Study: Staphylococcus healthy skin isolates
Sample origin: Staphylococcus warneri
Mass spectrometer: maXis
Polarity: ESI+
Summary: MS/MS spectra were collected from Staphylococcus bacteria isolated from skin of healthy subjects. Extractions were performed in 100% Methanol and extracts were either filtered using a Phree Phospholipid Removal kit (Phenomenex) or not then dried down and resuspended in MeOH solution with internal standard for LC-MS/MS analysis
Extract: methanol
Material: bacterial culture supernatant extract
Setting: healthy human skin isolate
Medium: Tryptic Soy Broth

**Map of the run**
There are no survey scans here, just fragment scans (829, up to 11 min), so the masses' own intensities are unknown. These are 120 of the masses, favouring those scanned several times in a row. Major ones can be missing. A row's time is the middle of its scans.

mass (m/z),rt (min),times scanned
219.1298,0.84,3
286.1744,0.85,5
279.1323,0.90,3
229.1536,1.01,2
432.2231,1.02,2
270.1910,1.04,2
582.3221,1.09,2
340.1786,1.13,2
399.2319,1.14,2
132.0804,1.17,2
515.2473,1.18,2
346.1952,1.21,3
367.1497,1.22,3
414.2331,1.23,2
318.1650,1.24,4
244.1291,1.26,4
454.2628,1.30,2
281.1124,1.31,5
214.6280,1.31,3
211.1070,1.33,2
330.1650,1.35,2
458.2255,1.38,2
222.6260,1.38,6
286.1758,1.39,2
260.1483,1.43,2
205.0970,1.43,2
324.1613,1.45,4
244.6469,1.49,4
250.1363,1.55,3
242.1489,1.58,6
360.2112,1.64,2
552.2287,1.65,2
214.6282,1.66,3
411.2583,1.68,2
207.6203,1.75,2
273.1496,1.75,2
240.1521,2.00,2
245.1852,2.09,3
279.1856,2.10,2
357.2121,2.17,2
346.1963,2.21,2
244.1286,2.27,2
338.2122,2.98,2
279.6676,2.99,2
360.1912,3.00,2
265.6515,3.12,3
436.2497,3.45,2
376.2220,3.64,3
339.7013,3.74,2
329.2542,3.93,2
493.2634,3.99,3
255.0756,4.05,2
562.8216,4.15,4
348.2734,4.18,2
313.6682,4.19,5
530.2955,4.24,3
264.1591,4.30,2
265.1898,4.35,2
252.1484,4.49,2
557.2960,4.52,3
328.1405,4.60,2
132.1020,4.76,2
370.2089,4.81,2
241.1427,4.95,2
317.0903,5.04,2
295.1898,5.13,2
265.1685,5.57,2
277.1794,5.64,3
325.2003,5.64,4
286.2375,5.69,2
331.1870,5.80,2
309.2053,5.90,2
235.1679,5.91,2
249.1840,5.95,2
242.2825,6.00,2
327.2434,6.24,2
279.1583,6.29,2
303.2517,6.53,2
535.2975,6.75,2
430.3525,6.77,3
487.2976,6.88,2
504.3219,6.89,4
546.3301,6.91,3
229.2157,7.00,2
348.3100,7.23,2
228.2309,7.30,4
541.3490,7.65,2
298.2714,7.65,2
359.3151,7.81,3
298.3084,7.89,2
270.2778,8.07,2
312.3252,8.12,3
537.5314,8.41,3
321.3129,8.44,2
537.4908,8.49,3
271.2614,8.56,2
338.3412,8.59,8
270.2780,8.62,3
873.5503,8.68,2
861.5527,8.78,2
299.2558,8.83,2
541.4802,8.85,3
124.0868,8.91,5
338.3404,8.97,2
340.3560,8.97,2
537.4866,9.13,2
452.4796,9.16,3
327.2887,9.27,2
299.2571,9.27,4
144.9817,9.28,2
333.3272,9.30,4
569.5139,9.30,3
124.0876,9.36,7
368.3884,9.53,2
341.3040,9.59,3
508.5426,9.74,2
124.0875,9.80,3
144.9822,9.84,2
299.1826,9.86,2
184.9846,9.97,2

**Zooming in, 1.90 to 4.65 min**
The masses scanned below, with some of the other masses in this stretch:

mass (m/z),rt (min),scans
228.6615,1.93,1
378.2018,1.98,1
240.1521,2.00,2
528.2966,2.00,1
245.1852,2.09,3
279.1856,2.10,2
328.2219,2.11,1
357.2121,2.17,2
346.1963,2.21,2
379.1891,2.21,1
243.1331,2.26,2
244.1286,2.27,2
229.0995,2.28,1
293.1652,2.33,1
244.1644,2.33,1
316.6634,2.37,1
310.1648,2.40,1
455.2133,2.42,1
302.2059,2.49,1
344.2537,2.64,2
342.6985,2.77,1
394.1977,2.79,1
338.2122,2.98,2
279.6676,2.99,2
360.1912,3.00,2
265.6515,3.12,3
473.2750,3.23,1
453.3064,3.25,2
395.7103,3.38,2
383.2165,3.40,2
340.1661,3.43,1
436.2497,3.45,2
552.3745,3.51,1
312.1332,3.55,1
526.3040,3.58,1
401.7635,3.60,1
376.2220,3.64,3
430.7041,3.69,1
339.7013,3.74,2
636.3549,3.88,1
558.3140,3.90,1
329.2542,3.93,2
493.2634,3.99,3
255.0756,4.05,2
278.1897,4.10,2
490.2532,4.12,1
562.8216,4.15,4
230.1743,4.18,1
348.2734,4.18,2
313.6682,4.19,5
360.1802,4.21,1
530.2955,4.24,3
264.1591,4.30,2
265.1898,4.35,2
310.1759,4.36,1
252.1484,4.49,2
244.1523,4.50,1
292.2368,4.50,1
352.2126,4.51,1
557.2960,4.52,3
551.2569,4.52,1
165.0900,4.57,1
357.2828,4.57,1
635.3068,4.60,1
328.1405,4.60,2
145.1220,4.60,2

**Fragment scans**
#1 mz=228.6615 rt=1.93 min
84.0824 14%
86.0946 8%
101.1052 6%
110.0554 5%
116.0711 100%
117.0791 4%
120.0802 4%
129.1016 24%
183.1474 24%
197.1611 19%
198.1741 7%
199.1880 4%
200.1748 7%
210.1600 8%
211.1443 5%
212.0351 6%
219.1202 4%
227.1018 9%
Formula: undetermined. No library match.

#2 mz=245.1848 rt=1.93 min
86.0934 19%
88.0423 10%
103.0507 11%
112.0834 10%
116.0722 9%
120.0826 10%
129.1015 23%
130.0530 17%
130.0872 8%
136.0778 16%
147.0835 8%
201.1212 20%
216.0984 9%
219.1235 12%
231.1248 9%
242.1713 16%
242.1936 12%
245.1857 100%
The ion is C12H25N2O3+. A better scan would help confirm this.

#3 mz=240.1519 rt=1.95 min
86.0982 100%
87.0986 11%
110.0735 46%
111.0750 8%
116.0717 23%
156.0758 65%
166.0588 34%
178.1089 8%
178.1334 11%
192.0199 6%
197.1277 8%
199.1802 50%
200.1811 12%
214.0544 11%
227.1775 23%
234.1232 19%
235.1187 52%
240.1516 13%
Fragments with one fitting formula: 86.0982 C5H12N+. Commonly read as 86.0982 (leucine or isoleucine immonium), though other structures fit. Formula: undetermined. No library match.

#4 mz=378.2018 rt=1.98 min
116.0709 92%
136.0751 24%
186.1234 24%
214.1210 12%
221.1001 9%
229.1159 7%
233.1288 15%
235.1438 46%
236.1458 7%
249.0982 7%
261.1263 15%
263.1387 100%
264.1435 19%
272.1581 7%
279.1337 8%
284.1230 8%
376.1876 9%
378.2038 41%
Tentatively Tyr-Val-Pro, CC(C)C(NC(=O)C(N)Cc1ccc(O)cc1)C(=O)N1CCCC1C(=O)O or a related isomer (C19H27N3O5, [M+H]+). Confidence 0.63.
Fragment ions:
378.2038 precursor
284.1230 C12H18N3O5+ (loss of C7H10)
279.1337 C14H19N2O4+ (loss of C5H9NO)
272.1581 C12H22N3O4+ (loss of C7H6O)
263.1387 C14H19N2O3+ (loss of C5H9NO2)
235.1438 C13H19N2O2+ (loss of C6H9NO3)
233.1288 C13H17N2O2+ (loss of C6H11NO3)
229.1159 C10H17N2O4+ (loss of C9H11NO)
214.1210 C14H16NO+ (loss of C5H12N2O4)
186.1234 C8H16N3O2+ (loss of C11H12O3)
136.0751 C8H10NO+
116.0709 C5H10NO2+

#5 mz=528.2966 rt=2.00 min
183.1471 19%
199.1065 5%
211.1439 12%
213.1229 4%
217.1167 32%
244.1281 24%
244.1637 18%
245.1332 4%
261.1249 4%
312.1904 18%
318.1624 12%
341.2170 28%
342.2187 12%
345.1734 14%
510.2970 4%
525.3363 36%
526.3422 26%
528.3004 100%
Ion C24H42N5O8+, likely [M+H]+ of C24H41N5O8; structure open. Confidence 0.94.
Possible structures for C24H41N5O8 [M+H]+ (probability):
CCC(C)C(NC(=O)C1CCCN1)C(=O)NC(C(=O)N1CCCC1C(=O)NC(C(=O)O)C(C)O)C(C)O (in silico): 0.08
CC(C)CC(NC(=O)C1CCCN1)C(=O)NC(C(=O)N1CCCC1C(=O)NC(C(=O)O)C(C)O)C(C)O (in silico): 0.05
other: 0.87
Fragment ions:
528.3004 precursor
510.2970 C24H40N5O7+ (loss of H2O)
345.1734 C14H25N4O6+ (loss of C10H17NO2)
244.1637 C11H22N3O3+
244.1281 C10H18N3O4+
217.1167 C9H17N2O4+
213.1229 C10H17N2O3+
211.1439 C11H19N2O2+
199.1065 C9H15N2O3+

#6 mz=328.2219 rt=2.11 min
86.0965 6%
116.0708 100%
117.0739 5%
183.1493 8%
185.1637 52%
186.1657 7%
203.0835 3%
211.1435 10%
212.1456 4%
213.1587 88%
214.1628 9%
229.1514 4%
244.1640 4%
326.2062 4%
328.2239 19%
Ion C16H30N3O4+, likely [M+H]+ of C16H29N3O4; structure open. Confidence 0.98. Class: Carboxylic acids and derivatives.
Possible structures for C16H29N3O4 [M+H]+ (probability):
Val-Leu-Pro, CC(C)CC(NC(=O)C(N)C(C)C)C(=O)N1CCCC1C(=O)O: 0.29
Val-Ile-Pro, CCC(C)C(NC(=O)C(N)C(C)C)C(=O)N1CCCC1C(=O)O: 0.14
Ile-Val-Pro, CCC(C)C(N)C(=O)NC(C(=O)N1CCCC1C(=O)O)C(C)C: 0.06
Leu-Val-Pro, CC(C)CC(N)C(=O)NC(C(=O)N1CCCC1C(=O)O)C(C)C: 0.05
other: 0.46
Fragment ions:
328.2239 precursor
213.1587 C11H21N2O2+ (loss of C5H9NO2)
211.1435 C11H19N2O2+ (loss of C5H11NO2)
185.1637 C10H21N2O+ (loss of C6H9NO3)
183.1493 C10H19N2O+ (loss of C6H11NO3)
116.0708 C5H10NO2+
86.0965 C5H12N+

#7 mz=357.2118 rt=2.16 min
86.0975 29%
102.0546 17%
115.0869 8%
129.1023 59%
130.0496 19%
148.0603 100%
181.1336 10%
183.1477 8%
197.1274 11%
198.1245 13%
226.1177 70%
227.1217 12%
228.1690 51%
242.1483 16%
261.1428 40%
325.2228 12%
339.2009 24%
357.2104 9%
Ion C16H29N4O5+, likely [M+H]+ of C16H28N4O5; structure open. Confidence 0.84.
Fragment ions:
357.2104 precursor
339.2009 C16H27N4O4+ (loss of H2O)
261.1428 C11H21N2O5+ (loss of C5H8N2)
242.1483 C11H20N3O3+ (loss of C5H9NO2)
228.1690 C11H22N3O2+ (loss of C5H7NO3)
226.1177 C10H16N3O3+ (loss of C6H13NO2)
198.1245 C9H16N3O2+ (loss of C7H13NO3)
197.1274 C10H17N2O2+ (loss of C6H12N2O3)
183.1477 C10H19N2O+ (loss of C6H10N2O4)
181.1336 C10H17N2O+ (loss of C6H12N2O4)
148.0603 C5H10NO4+
130.0496 C5H8NO3+
129.1023 C6H13N2O+
115.0869 C5H11N2O+
102.0546 C4H8NO2+
86.0975 C5H12N+

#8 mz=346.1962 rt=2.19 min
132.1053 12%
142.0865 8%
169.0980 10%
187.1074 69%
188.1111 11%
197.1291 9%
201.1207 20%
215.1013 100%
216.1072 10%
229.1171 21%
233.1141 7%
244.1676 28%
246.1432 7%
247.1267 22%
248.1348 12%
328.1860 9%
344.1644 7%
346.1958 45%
Ion formula probably C15H28N3O6+. Confidence 0.84.
Possible structures for C15H27N3O6 [M+H]+ (probability):
Val-Asp-Leu, CC(C)CC(NC(=O)C(CC(=O)O)NC(=O)C(N)C(C)C)C(=O)O: 0.15
Val-Asp-Ile, CCC(C)C(NC(=O)C(CC(=O)O)NC(=O)C(N)C(C)C)C(=O)O: 0.07
Asp-Val-Leu, CC(C)CC(NC(=O)C(NC(=O)C(N)CC(=O)O)C(C)C)C(=O)O: 0.04
other: 0.74
Fragment ions:
328.1860 C15H26N3O5+ (loss of H2O)
247.1267 C10H19N2O5+ (loss of C5H9NO)
246.1432 C10H20N3O4+ (loss of C5H8O2)
244.1676 C11H22N3O3+ (loss of C4H6O3)
233.1141 C9H17N2O5+ (loss of C6H11NO)
229.1171 C10H17N2O4+ (loss of C5H11NO2)
215.1013 C9H15N2O4+ (loss of C6H13NO2)
201.1207 C9H17N2O3+ (loss of C6H11NO3)
197.1291 C10H17N2O2+ (loss of C5H11NO4)
187.1074 C8H15N2O3+ (loss of C7H13NO3)
169.0980 C8H13N2O2+ (loss of C7H15NO4)
142.0865 C7H12NO2+

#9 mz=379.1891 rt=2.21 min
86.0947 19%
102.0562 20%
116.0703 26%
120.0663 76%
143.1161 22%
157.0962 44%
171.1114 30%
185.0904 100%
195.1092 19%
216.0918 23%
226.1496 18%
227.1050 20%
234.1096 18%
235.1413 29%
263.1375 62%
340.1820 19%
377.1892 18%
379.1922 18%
Fragments with one fitting formula: 116.0703 C5H10NO2+, 102.0562 C4H8NO2+, 86.0947 C5H12N+. Commonly read as 86.0947 (leucine or isoleucine immonium), though other structures fit. Candidate ion formulas, none certain: C16H31N2O6S+ 0.09. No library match.

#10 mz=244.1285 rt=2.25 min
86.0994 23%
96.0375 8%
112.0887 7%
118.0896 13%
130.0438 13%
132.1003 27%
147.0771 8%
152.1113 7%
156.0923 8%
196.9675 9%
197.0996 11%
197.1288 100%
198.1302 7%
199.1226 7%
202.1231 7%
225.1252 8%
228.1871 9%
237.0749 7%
Ion C10H18N3O4+, likely [M+H]+ of C10H17N3O4; structure open.

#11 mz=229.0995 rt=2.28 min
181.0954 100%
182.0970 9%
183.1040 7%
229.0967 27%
Ion C10H17N2O2S+, likely [M+H]+ of C10H16N2O2S; structure open. Confidence 0.76. Class: Carboxylic acids and derivatives.
Possible structures for C10H16N2O2S [M+H]+ (probability):
cyclo(methionylpropyl), CSCCC1NC(=O)C2CCCN2C1=O: 0.46
other: 0.54
Fragment ions:
181.0954 C9H13N2O2+ (loss of CH4S)

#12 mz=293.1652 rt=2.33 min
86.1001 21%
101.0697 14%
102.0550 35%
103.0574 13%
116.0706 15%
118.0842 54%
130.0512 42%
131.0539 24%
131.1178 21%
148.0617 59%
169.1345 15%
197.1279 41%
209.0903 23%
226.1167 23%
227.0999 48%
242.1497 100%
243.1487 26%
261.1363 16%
Fragments with one fitting formula: 116.0706 C5H10NO2+, 102.0550 C4H8NO2+, 101.0697 C4H9N2O+. Formula: undetermined. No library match.

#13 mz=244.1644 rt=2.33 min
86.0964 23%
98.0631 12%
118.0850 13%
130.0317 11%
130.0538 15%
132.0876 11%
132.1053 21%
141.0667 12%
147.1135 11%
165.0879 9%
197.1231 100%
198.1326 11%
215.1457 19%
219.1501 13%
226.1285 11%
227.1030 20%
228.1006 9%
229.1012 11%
Fragments with one fitting formula: 118.0850 C5H12NO2+, 86.0964 C5H12N+. Commonly read as 86.0964 (leucine or isoleucine immonium), though other structures fit. Formula: undetermined. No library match.

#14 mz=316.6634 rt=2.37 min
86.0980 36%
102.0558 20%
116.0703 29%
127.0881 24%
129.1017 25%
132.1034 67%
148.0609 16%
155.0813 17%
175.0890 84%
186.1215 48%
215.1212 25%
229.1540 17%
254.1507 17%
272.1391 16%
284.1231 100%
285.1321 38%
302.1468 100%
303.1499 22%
Fragments with one fitting formula: 116.0703 C5H10NO2+, 102.0558 C4H8NO2+, 86.0980 C5H12N+. Commonly read as 86.0980 (leucine or isoleucine immonium), though other structures fit. Formula: undetermined. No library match.

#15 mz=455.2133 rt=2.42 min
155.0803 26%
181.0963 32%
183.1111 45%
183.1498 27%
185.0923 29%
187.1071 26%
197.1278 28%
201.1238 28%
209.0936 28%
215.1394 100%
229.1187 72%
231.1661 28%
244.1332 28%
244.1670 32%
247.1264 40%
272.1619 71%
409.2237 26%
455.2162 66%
The ion is C20H31N4O8+. A better scan would help confirm this. Confidence 0.92.
Fragment ions:
455.2162 precursor
247.1264 C10H19N2O5+
244.1332 C15H18NO2+
229.1187 C10H17N2O4+
215.1394 C10H19N2O3+
201.1238 C9H17N2O3+
197.1278 C10H17N2O2+
187.1071 C8H15N2O3+
185.0923 C8H13N2O3+
183.1498 C10H19N2O+
183.1111 C9H15N2O2+
181.0963 C9H13N2O2+
155.0803 C7H11N2O2+

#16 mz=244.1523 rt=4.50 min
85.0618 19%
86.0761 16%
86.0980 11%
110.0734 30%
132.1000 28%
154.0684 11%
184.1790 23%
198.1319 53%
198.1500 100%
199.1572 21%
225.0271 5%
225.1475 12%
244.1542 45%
Ion formula probably C12H22NO4+. Confidence 0.64. Class: Carboxylic acids and derivatives.
Fragment ions:
244.1542 precursor
198.1500 C11H20NO2+ (loss of CH2O2)
132.1000 C6H14NO2+ (loss of C6H8O2)
86.0980 C5H12N+ (loss of C7H10O4)

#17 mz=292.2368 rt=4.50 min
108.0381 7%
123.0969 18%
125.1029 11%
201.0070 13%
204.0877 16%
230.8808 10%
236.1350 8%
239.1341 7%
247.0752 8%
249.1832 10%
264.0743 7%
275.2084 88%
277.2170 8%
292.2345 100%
Mass differences fit NH3 to 275.2084. Candidate ion formulas, none certain: C17H30N3O+ 0.48. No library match.

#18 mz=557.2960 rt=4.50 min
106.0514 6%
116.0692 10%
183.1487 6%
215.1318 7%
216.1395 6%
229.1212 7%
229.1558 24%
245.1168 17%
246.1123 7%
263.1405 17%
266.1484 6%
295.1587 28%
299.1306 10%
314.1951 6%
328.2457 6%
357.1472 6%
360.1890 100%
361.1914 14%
Ion C29H41N4O7+, likely [M+H]+ of C29H40N4O7; structure open. A better scan would help confirm this. Confidence 0.74.
Fragment ions:
360.1890 C19H26N3O4+ (loss of C10H15NO3)
357.1472 C19H21N2O5+
328.2457 C18H34NO4+
295.1587 C10H23N4O6+
266.1484 C13H20N3O3+
246.1123 C14H16NO3+
245.1168 C15H17O3+
229.1212 C15H17O2+
216.1395 C14H18NO+
183.1487 C10H19N2O+
106.0514 C3H8NO3+

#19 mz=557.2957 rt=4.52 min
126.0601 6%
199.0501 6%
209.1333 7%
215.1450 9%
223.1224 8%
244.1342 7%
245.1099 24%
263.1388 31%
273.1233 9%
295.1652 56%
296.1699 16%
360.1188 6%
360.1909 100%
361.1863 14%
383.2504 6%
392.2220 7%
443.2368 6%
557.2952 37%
Ion C29H41N4O7+, likely [M+H]+ of C29H40N4O7; structure open. A better scan would help confirm this. Confidence 0.75.
Fragment ions:
557.2952 precursor
443.2368 C28H31N2O3+
360.1909 C19H26N3O4+ (loss of C10H15NO3)
360.1188 C17H18N3O6+ (loss of C12H23NO)
295.1652 C15H23N2O4+
273.1233 C15H17N2O3+
263.1388 C14H19N2O3+
244.1342 C15H18NO2+
223.1224 C15H15N2+
215.1450 C15H19O+
209.1333 C16H17+
199.0501 C11H7N2O2+

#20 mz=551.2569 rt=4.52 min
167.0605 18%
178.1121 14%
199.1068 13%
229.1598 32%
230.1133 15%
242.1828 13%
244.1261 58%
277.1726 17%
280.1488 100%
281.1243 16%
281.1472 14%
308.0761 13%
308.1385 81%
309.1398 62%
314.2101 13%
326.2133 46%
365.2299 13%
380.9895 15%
Ion C28H35N6O6+, likely [M+H]+ of C28H34N6O6; structure open. Confidence 0.87. Class: Carboxylic acids and derivatives. A better scan would help confirm this.
Fragment ions:
326.2133 C21H28NO2+
309.1398 C22H17N2+
308.0761 C15H10N5O3+
281.1243 C12H17N4O4+
280.1488 C10H22N3O6+
230.1133 C9H16N3O4+
229.1598 C16H21O+
199.1068 C9H15N2O3+
167.0605 C11H7N2+

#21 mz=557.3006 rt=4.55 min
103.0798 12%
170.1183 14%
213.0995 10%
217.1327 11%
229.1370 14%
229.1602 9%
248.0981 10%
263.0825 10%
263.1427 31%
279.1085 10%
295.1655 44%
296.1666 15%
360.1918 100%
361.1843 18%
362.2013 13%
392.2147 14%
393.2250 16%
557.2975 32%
Ion formula probably C29H41N4O7+. A better scan would help confirm this. Confidence 0.73.
Fragment ions:
557.2975 precursor
361.1843 C18H25N4O4+ (loss of C11H16O3)
279.1085 C12H15N4O4+
263.1427 C19H19O+
229.1602 C16H21O+
217.1327 C13H17N2O+
170.1183 C9H16NO2+

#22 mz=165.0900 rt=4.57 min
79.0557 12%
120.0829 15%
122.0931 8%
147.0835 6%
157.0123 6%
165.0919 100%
Ion formula probably C10H13O2+.

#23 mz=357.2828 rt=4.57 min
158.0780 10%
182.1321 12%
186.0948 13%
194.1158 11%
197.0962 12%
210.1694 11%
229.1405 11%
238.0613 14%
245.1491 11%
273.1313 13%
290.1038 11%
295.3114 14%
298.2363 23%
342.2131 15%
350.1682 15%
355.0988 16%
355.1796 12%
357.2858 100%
Ion formula probably C18H37N4O3+. A better scan would help confirm this.

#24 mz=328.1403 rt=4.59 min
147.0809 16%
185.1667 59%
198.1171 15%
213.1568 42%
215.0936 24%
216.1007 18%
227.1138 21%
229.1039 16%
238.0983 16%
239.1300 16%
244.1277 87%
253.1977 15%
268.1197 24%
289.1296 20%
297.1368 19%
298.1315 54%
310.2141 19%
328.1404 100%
Mass differences fit CH2O to 298.1315, C2H4O2 to 268.1197. Formula: undetermined. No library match.

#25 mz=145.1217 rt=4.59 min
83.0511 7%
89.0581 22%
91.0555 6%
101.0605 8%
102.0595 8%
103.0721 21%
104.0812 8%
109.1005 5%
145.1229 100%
Ion C8H17O2+, likely [M+H]+ of C8H16O2; structure open. A better scan would help confirm this. Confidence 0.87.
Fragment ions:
145.1229 precursor
109.1005 C8H13+ (loss of 2 H2O)
101.0605 C5H9O2+ (loss of C3H8)

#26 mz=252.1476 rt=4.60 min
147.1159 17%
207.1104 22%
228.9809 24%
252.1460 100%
Ion formula probably C16H18N3+. A better scan would help confirm this.

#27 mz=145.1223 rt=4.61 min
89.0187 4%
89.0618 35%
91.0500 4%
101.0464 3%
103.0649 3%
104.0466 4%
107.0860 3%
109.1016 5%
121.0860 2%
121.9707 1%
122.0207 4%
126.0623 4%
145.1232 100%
Ion C8H17O2+, likely [M+H]+ of C8H16O2; structure open.

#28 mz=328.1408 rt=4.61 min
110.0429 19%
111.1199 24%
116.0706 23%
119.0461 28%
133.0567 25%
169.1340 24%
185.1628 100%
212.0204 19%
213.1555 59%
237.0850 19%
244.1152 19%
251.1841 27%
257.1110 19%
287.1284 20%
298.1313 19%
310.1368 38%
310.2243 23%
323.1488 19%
Mass differences fit CH2O to 298.1313. Fragments with one fitting formula: 116.0706 C5H10NO2+. Formula: undetermined. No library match.

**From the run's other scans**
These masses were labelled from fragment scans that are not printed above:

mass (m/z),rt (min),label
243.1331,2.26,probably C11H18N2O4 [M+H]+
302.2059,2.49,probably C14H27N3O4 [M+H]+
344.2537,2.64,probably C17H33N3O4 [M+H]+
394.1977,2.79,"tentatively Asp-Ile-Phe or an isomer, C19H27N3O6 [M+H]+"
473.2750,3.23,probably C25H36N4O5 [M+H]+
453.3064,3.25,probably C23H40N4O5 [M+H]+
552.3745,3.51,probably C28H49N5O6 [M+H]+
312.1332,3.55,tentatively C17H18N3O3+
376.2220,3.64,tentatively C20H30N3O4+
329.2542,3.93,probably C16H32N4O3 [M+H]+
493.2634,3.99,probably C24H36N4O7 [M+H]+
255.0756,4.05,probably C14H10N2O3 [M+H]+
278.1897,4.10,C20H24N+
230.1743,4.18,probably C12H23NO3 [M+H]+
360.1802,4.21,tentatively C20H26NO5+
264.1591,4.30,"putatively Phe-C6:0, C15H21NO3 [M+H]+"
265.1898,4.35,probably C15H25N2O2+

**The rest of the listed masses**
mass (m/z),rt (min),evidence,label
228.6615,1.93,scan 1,unlabelled
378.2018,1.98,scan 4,"tentatively Tyr-Val-Pro or an isomer, C19H27N3O5 [M+H]+"
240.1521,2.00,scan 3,unlabelled
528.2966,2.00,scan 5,probably C24H41N5O8 [M+H]+
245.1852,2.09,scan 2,probably C12H25N2O3+
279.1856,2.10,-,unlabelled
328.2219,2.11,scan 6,probably C16H29N3O4 [M+H]+
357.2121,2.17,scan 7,probably C16H28N4O5 [M+H]+
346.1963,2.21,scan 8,tentatively C15H28N3O6+
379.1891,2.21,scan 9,unlabelled
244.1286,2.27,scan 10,probably C10H17N3O4 [M+H]+
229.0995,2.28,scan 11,probably C10H16N2O2S [M+H]+
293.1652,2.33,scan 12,unlabelled
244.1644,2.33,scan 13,unlabelled
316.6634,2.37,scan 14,unlabelled
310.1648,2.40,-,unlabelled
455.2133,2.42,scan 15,probably C20H31N4O8+
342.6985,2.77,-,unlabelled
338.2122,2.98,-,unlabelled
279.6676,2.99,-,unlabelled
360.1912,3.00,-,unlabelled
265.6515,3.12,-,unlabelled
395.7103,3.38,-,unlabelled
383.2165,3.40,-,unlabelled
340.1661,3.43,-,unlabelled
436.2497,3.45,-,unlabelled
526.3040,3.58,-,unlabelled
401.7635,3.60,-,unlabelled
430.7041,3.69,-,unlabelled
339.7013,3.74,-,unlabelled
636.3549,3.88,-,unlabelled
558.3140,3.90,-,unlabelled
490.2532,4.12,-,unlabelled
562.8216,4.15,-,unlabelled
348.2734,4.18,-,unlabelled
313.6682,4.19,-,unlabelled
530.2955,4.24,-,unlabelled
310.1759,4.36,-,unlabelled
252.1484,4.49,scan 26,tentatively C16H18N3+
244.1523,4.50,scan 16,tentatively C12H22NO4+
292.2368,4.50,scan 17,unlabelled
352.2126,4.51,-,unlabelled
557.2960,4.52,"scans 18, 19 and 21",probably C29H40N4O7 [M+H]+
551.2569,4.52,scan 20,probably C28H34N6O6 [M+H]+
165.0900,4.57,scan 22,tentatively C10H13O2+
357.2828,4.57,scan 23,tentatively C18H37N4O3+
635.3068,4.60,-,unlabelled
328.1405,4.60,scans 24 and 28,unlabelled
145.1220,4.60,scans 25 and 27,probably C8H16O2 [M+H]+